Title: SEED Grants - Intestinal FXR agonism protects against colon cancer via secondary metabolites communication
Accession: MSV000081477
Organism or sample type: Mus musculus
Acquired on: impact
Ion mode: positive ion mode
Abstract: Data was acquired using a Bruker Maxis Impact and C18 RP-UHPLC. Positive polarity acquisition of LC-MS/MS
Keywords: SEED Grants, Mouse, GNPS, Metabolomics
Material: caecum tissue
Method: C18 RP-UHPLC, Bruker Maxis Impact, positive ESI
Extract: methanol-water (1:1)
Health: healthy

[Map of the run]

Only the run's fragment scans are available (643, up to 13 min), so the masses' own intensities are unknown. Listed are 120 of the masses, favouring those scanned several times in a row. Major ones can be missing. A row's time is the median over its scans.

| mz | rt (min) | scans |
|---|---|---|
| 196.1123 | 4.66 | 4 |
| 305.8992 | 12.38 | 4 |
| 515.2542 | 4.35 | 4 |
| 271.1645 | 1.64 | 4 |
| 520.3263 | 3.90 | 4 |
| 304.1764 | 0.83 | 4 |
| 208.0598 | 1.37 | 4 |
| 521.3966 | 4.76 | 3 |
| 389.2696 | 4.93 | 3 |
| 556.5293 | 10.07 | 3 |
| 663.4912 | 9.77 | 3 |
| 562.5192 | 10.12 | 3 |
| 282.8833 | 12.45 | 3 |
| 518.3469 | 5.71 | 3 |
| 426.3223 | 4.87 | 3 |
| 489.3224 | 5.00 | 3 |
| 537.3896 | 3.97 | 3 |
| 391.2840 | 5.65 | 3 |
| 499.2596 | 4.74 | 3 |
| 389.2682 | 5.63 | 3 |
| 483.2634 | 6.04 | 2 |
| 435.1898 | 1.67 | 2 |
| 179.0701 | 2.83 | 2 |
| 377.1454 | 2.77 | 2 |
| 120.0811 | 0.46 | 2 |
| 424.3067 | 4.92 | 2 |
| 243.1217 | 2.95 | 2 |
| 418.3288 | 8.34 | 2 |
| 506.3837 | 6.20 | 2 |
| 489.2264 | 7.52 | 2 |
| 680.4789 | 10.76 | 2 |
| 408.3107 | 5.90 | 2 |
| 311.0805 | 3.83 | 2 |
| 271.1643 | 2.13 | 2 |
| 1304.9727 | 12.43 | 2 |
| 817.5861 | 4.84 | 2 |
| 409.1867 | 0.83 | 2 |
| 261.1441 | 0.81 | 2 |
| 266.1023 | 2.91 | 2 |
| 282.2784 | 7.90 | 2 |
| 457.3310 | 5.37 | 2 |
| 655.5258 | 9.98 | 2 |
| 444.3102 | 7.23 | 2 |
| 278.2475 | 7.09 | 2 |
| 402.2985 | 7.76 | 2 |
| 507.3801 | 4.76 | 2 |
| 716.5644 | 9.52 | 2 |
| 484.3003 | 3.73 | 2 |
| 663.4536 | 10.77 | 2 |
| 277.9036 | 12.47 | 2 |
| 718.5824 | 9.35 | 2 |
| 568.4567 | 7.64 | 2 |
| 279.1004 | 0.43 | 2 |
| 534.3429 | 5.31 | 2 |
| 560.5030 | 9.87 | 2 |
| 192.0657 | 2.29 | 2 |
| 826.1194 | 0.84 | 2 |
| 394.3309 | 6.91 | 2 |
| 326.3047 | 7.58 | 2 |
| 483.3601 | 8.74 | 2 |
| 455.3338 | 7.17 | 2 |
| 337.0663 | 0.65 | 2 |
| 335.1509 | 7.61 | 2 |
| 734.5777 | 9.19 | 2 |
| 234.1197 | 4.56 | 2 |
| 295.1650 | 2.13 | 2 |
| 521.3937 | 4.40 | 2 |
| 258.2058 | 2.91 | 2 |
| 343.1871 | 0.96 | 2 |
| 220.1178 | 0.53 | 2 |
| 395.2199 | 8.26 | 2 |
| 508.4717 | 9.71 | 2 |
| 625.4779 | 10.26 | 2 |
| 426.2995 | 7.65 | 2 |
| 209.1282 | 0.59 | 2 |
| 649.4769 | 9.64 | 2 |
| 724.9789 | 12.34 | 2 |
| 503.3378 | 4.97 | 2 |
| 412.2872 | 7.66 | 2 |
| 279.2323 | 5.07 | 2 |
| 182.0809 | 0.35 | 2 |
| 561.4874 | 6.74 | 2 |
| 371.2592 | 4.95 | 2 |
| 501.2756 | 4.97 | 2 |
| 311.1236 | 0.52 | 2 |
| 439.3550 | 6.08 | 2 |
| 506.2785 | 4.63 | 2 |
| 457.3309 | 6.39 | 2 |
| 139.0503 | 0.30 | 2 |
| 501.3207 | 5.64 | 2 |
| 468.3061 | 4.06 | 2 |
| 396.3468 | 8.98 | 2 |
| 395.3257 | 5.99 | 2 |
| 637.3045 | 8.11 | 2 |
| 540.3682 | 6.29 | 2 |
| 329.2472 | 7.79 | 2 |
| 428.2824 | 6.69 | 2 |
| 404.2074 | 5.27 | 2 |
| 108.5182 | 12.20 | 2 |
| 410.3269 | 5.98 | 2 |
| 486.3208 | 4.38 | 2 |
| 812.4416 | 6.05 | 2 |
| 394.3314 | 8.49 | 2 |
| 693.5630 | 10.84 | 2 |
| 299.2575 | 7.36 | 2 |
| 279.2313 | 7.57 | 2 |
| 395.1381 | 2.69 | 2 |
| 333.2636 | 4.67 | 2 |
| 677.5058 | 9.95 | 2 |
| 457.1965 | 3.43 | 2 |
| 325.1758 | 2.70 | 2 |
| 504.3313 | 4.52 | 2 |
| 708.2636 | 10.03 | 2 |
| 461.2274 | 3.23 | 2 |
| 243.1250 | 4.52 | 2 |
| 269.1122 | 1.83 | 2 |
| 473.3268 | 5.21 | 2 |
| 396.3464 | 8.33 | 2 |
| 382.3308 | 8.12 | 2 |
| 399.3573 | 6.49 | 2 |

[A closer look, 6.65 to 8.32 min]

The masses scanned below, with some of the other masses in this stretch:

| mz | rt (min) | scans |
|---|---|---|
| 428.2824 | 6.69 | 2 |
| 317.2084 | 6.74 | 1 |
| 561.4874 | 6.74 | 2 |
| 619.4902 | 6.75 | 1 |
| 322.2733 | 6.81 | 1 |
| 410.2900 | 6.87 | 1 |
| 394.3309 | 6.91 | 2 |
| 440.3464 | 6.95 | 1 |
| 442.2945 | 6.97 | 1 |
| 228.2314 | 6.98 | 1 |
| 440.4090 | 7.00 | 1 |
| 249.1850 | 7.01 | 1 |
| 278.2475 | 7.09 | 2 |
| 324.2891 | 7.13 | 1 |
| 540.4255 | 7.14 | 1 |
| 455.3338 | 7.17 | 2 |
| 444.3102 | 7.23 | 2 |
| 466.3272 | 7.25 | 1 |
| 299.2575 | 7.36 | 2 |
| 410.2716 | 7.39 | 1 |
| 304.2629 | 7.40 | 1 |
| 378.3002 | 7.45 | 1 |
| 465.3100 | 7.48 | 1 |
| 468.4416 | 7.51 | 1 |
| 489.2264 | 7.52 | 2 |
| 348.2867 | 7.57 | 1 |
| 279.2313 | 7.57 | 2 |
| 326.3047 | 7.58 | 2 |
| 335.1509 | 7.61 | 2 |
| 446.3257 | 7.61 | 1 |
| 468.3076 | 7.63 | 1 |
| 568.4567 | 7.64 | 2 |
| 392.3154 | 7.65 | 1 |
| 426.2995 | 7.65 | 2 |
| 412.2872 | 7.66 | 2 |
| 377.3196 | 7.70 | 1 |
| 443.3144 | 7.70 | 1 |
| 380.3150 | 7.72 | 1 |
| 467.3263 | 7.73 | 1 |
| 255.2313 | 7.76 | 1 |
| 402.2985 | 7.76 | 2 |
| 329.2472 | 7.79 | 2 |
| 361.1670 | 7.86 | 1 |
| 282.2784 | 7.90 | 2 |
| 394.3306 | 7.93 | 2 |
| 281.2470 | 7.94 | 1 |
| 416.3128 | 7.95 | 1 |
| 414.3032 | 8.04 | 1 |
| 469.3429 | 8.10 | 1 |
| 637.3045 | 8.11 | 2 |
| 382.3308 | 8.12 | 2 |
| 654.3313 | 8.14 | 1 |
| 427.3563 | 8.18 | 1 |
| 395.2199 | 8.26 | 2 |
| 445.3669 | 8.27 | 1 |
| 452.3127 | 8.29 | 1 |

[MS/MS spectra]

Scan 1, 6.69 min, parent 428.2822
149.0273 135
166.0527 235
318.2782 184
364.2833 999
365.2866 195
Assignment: Likely formula C23H41NO4S ([M+H]+, ion C23H42NO4S+). Confidence 0.98. Likely class: Carboxylic acids and derivatives.
Peaks:
149.0273 C5H9O3S+
166.0527 C5H12NO3S+
318.2782 C21H36NO+ loss of C2H6O3S
364.2833 C22H38NO3+ loss of CH4OS

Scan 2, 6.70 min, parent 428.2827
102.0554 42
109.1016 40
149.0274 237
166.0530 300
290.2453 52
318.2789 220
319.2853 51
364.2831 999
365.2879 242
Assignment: Likely formula C23H41NO4S ([M+H]+, ion C23H42NO4S+). Confidence 0.96.
Peaks:
102.0554 C4H8NO2+
109.1016 C8H13+
149.0274 C5H9O3S+
166.0530 C5H12NO3S+
318.2789 C21H36NO+ loss of C2H6O3S
319.2853 C18H39O4+ loss of C5H3NS
364.2831 C22H38NO3+ loss of CH4OS

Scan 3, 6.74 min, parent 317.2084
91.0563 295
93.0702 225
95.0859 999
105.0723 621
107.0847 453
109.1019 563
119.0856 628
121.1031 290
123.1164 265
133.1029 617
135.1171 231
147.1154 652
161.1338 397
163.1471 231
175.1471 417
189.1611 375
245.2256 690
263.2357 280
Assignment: Best ion formula, uncertain: C18H30NaO3+. Confidence 0.54.
Peaks:
93.0702 C7H9+
95.0859 C7H11+
107.0847 C8H11+
109.1019 C8H13+
119.0856 C9H11+ loss of C9H19NaO3
123.1164 C9H15+ loss of C9H15NaO3
135.1171 C10H15+ loss of C8H15NaO3

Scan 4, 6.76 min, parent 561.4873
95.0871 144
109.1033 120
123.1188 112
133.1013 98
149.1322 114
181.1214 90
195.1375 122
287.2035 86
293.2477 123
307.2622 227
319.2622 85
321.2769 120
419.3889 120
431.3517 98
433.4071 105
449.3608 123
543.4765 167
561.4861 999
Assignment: Best ion formula, uncertain: C36H65O4+. Confidence 0.76.
Peaks:
133.1013 C10H13+
149.1322 C11H17+
181.1214 C11H17O2+
195.1375 C12H19O2+
293.2477 C19H33O2+
307.2622 C20H35O2+
319.2622 C21H35O2+
419.3889 C28H51O2+ loss of C8H14O2
431.3517 C28H47O3+ loss of C8H18O
449.3608 C28H49O4+ loss of C8H16
543.4765 C36H63O3+ loss of H2O
561.4861 C36H65O4+ (precursor)

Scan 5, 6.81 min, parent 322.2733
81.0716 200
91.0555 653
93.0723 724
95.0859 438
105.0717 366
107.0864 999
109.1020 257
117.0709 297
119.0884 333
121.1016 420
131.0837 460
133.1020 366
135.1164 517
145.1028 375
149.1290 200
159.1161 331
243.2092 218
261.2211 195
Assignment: The ion is C20H36NO2+.

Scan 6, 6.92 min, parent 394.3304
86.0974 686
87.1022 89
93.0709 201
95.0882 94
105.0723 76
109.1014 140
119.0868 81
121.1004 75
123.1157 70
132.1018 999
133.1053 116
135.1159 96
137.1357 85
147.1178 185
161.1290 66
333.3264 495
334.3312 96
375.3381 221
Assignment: Tentatively the lipid FA 18:2 amide of leucine (C24H43NO3, [M+H]+). Confidence 0.68.
Peaks:
86.0974 C5H12N+
93.0709 C7H9+
109.1014 C8H13+
121.1004 C9H13+
132.1018 C6H14NO2+
147.1178 C11H15+

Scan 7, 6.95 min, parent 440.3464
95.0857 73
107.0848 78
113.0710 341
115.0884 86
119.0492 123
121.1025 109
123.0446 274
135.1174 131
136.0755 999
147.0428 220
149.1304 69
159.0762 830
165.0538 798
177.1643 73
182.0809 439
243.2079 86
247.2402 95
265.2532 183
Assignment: Likely formula C24H45N3O4 ([M+H]+, ion C24H46N3O4+). Confidence 0.93. Likely class: Carboxylic acids and derivatives.
Peaks:
95.0857 C7H11+
107.0848 C8H11+
113.0710 C5H9N2O+
119.0492 C8H7O+
123.0446 C7H7O2+
135.1174 C10H15+
136.0755 C8H10NO+
147.0428 C7H5N3O+•
159.0762 C6H11N2O3+
177.1643 C13H21+
182.0809 C9H12NO3+
243.2079 C13H27N2O2+ loss of C11H19NO2
265.2532 C18H33O+ loss of C6H13N3O3

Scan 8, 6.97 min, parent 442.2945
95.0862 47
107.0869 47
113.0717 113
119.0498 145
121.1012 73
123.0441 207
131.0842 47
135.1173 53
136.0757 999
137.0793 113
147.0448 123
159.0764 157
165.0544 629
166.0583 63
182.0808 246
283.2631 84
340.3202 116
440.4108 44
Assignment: C27H39NO4, seen as [M+H]+: FA 18:3 amide of tyrosine. Belongs to N-acyl amide.
Peaks:
95.0862 C7H11+
119.0498 C8H7O+
121.1012 C9H13+
123.0441 C7H7O2+
135.1173 C10H15+
136.0757 C8H10NO+
147.0448 C9H7O2+
165.0544 C9H9O3+
182.0808 C9H12NO3+

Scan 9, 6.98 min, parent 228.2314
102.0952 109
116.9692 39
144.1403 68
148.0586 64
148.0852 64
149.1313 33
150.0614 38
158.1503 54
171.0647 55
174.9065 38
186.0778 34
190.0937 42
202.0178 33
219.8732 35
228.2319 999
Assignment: The ion is C14H30NO+. This scan alone may not settle the call.

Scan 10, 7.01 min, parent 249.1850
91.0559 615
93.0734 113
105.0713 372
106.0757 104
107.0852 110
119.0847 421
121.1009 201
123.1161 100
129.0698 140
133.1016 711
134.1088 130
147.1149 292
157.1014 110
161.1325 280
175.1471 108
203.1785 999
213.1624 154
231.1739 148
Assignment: The ion is C16H25O2+. Confidence 1.00.
Peaks:
107.0852 C8H11+ loss of C8H14O2
119.0847 C9H11+ loss of C7H14O2
121.1009 C9H13+ loss of C7H12O2
123.1161 C9H15+ loss of C7H10O2
129.0698 C10H9+
133.1016 C10H13+ loss of C6H12O2
134.1088 C10H14+•
161.1325 C12H17+ loss of C4H8O2
203.1785 C15H23+ loss of CH2O2
231.1739 C16H23O+ loss of H2O

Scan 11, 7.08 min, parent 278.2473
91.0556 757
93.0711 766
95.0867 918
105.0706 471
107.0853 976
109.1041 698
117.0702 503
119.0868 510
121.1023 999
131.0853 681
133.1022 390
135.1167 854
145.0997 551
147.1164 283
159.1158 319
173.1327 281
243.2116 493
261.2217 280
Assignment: The ion is C18H32NO+. This scan alone may not settle the call.

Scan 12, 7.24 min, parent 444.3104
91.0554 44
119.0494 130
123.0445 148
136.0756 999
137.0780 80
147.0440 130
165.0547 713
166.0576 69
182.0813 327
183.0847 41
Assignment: C27H41NO4, seen as [M+H]+: FA 18:2 amide of tyrosine.
Peaks:
119.0494 C8H7O+
123.0445 C7H7O2+
136.0756 C8H10NO+
147.0440 C9H7O2+
165.0547 C9H9O3+
182.0813 C9H12NO3+

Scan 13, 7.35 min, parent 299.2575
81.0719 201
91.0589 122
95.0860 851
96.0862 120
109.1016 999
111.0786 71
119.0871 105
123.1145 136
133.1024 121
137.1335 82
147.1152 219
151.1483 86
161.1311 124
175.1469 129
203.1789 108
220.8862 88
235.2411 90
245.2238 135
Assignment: The ion is C18H35O3+. Confidence 0.99.
Peaks:
95.0860 C7H11+
109.1016 C8H13+ loss of C10H22O3
137.1335 C10H17+ loss of C8H18O3
151.1483 C11H19+ loss of C7H16O3
203.1789 C15H23+
235.2411 C17H31+ loss of CH2O2 + H2O

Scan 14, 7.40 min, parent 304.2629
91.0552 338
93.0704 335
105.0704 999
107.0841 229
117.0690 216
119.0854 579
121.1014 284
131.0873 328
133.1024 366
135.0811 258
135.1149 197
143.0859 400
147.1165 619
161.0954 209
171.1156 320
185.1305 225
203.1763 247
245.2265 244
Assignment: The ion is C20H34NO+. Confidence 1.00.
Peaks:
91.0552 C7H7+
93.0704 C7H9+
105.0704 C8H9+ loss of C12H25NO
117.0690 C9H9+ loss of C11H25NO
119.0854 C9H11+ loss of C11H23NO
121.1014 C9H13+ loss of C11H21NO
135.0811 C9H11O+ loss of C11H23N
143.0859 C11H11+
147.1165 C11H15+ loss of C9H19NO
161.0954 C11H13O+ loss of C9H21N
245.2265 C18H29+ loss of C2H5NO

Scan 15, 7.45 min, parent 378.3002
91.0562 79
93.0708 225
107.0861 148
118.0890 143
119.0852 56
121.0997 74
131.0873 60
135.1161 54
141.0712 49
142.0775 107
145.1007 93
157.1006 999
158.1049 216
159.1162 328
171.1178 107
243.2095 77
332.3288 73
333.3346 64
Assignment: The ion is C23H40NO3+. Confidence 0.98.
Peaks:
93.0708 C7H9+
107.0861 C8H11+
119.0852 C9H11+
135.1161 C10H15+
142.0775 C11H10+•
145.1007 C11H13+
157.1006 C12H13+
159.1162 C12H15+
171.1178 C13H15+

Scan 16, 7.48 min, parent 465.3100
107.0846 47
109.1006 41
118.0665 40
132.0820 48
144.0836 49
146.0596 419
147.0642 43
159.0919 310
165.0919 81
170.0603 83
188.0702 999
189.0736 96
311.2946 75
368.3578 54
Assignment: Likely formula C29H40N2O3 ([M+H]+, ion C29H41N2O3+). Confidence 0.94.
Peaks:
107.0846 C8H11+
109.1006 C8H13+
146.0596 C9H8NO+
159.0919 C10H11N2+
165.0919 C10H13O2+
170.0603 C11H8NO+
188.0702 C11H10NO2+

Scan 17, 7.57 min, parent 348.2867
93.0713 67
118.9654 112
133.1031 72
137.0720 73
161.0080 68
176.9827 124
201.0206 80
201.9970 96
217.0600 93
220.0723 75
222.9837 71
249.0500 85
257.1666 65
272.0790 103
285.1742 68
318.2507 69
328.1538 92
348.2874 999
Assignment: The ion is C20H39NNaO2+. Another ion of the same compound would help confirm this.

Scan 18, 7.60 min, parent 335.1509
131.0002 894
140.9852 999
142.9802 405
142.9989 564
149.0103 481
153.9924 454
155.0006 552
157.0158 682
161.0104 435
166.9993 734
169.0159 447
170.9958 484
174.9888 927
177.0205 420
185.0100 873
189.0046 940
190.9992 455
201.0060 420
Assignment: Reads as nickel adduct ion (NiC18H29O2+). Confidence 0.67.

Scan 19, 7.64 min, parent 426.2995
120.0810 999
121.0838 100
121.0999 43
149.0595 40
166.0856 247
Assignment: Likely formula C27H39NO3 ([M+H]+, ion C27H40NO3+). Confidence 0.98.
Peaks:
120.0810 C8H10N+
149.0595 C9H9O2+
166.0856 C9H12NO2+

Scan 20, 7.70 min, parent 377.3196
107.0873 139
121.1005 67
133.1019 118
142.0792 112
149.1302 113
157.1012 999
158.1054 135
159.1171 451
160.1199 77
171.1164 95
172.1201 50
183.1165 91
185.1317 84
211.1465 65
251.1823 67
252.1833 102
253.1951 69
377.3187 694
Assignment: Best ion formula, uncertain: C28H41+. Confidence 0.75.
Peaks:
121.1005 C9H13+
133.1019 C10H13+
157.1012 C12H13+
159.1171 C12H15+
171.1164 C13H15+
183.1165 C14H15+ loss of C14H26
185.1317 C14H17+ loss of C14H24
253.1951 C19H25+ loss of C9H16
377.3187 C28H41+ (precursor)

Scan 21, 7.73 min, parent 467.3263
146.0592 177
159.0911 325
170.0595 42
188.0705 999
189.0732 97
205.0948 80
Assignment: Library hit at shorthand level: FA 18:2 amide of tryptophan | C29H42N2O3 | [M+H]+. The chain is known only by its carbons and double bonds.
Peaks:
146.0592 C9H8NO+
159.0911 C10H11N2+
170.0595 C11H8NO+
188.0705 C11H10NO2+

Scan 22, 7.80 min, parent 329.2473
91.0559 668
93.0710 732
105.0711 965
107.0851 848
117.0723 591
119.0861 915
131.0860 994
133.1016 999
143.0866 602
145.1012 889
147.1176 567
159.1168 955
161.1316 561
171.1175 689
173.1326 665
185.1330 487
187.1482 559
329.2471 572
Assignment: The ion is C22H33O2+. Confidence 1.00.
Peaks:
107.0851 C8H11+
119.0861 C9H11+
131.0860 C10H11+ loss of C12H22O2
133.1016 C10H13+ loss of C12H20O2
143.0866 C11H11+ loss of C11H22O2
145.1012 C11H13+ loss of C11H20O2
147.1176 C11H15+ loss of C11H18O2
159.1168 C12H15+ loss of C10H18O2
161.1316 C12H17+ loss of C10H16O2
171.1175 C13H15+ loss of C9H18O2
173.1326 C13H17+ loss of C9H16O2
185.1330 C14H17+ loss of C8H16O2
187.1482 C14H19+ loss of C8H14O2
329.2471 C22H33O2+ (precursor)

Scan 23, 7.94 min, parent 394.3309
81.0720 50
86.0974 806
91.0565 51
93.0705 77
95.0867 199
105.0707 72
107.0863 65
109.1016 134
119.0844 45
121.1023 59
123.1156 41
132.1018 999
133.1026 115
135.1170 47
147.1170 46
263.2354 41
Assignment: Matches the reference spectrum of FA 18:2 amide of leucine: C24H43NO3, ion [M+H]+. The chain is known only by its carbons and double bonds.
Peaks:
86.0974 C5H12N+
93.0705 C7H9+
105.0707 C8H9+
107.0863 C8H11+
109.1016 C8H13+
132.1018 C6H14NO2+
135.1170 C10H15+
147.1170 C11H15+

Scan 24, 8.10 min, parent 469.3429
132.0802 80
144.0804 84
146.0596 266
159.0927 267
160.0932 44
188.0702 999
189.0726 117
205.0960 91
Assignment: The ion is C29H45N2O3+. Confidence 1.00. Likely class: Carboxylic acids and derivatives.
Peaks:
132.0802 C9H10N+
144.0804 C10H10N+
146.0596 C9H8NO+
159.0927 C10H11N2+
188.0702 C11H10NO2+

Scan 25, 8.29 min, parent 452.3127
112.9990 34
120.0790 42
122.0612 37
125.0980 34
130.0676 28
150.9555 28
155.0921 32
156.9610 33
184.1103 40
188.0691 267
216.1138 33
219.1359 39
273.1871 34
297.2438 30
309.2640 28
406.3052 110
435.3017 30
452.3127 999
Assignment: The ion is C27H43NNaO3+. Another ion of the same compound would help confirm this. Confidence 0.96.
Peaks:
120.0790 C6H11NNa+
184.1103 C11H15NNa+
188.0691 C9H11NNaO2+
216.1138 C14H16O2+•
219.1359 C12H20NaO2+
297.2438 C18H33O3+ loss of C9H10NNa
452.3127 C27H43NNaO3+ (precursor)

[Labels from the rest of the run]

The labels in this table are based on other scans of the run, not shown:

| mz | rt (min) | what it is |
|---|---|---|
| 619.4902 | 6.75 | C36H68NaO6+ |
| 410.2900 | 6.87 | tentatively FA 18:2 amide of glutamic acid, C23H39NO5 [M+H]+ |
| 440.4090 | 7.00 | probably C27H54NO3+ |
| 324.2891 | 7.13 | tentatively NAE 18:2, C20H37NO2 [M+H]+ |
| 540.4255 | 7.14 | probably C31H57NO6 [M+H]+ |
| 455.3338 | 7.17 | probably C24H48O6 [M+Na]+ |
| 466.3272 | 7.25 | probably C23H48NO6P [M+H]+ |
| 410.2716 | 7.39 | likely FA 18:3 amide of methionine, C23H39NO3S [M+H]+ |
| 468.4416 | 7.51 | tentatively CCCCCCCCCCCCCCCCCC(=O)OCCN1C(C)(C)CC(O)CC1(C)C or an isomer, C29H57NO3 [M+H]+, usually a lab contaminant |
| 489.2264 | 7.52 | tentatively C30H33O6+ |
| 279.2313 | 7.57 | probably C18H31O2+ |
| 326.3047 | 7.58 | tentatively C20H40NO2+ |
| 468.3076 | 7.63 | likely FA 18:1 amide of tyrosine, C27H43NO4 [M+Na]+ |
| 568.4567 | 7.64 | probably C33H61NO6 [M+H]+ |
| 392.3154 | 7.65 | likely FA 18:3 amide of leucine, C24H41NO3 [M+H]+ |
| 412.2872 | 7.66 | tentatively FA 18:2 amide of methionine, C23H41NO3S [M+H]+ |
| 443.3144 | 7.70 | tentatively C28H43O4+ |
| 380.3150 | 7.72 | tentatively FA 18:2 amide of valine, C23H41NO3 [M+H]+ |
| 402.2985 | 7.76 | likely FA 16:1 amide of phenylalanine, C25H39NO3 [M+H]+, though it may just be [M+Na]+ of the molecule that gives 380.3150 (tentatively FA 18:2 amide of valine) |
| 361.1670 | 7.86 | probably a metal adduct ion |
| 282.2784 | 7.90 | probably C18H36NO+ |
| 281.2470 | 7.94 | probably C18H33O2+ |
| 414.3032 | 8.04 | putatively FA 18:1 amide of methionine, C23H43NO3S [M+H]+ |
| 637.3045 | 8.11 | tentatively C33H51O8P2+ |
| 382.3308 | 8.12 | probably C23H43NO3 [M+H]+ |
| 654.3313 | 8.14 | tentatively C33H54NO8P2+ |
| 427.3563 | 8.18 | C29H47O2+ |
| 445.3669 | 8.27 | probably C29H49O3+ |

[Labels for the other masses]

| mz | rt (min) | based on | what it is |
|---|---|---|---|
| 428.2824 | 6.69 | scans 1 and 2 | probably C23H41NO4S [M+H]+ |
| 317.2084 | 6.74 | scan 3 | tentatively C18H30NaO3+ |
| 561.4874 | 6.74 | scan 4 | tentatively C36H65O4+ |
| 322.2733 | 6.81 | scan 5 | probably C20H36NO2+ |
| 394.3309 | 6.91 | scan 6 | tentatively FA 18:2 amide of leucine, C24H43NO3 [M+H]+ |
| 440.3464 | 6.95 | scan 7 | probably C24H45N3O4 [M+H]+ |
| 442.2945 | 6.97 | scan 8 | putatively FA 18:3 amide of tyrosine, C27H39NO4 [M+H]+ |
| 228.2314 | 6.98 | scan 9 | probably C14H30NO+ |
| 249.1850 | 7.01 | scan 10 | C16H25O2+ |
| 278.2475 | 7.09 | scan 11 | probably C18H32NO+ |
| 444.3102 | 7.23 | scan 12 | putatively FA 18:2 amide of tyrosine, C27H41NO4 [M+H]+ |
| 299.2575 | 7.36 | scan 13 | C18H35O3+ |
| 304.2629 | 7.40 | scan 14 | C20H34NO+ |
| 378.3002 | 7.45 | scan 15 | C23H40NO3+ |
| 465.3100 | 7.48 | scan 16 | probably C29H40N2O3 [M+H]+ |
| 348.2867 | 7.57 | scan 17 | probably C20H39NNaO2+ |
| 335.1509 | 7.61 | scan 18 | probably a nickel adduct ion |
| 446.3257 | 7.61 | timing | probably [M+H]+ of the molecule that gives 468.3076 (likely FA 18:1 amide of tyrosine) |
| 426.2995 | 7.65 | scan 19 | probably C27H39NO3 [M+H]+ |
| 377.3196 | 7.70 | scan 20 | tentatively C28H41+ |
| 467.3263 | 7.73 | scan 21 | putatively FA 18:2 amide of tryptophan, C29H42N2O3 [M+H]+ |
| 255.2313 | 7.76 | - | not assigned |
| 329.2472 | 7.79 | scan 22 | C22H33O2+ |
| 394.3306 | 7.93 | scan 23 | putatively FA 18:2 amide of leucine, C24H43NO3 [M+H]+ |
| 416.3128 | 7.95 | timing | probably [M+Na]+ of the molecule that gives 394.3306 (putatively FA 18:2 amide of leucine) |
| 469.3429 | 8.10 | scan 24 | C29H45N2O3+ |
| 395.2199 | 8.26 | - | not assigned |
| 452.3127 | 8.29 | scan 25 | probably C27H43NNaO3+ |

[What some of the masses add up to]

- At 7.63 min, 2 masses probably come from one molecule, likely FA 18:1 amide of tyrosine (C27H43NO4): 468.3076 [M+Na]+ and 446.3257 [M+H]+.
- At 7.93 min, 2 masses probably come from one molecule, putatively FA 18:2 amide of leucine (C24H43NO3): 394.3306 [M+H]+ and 416.3128 [M+Na]+.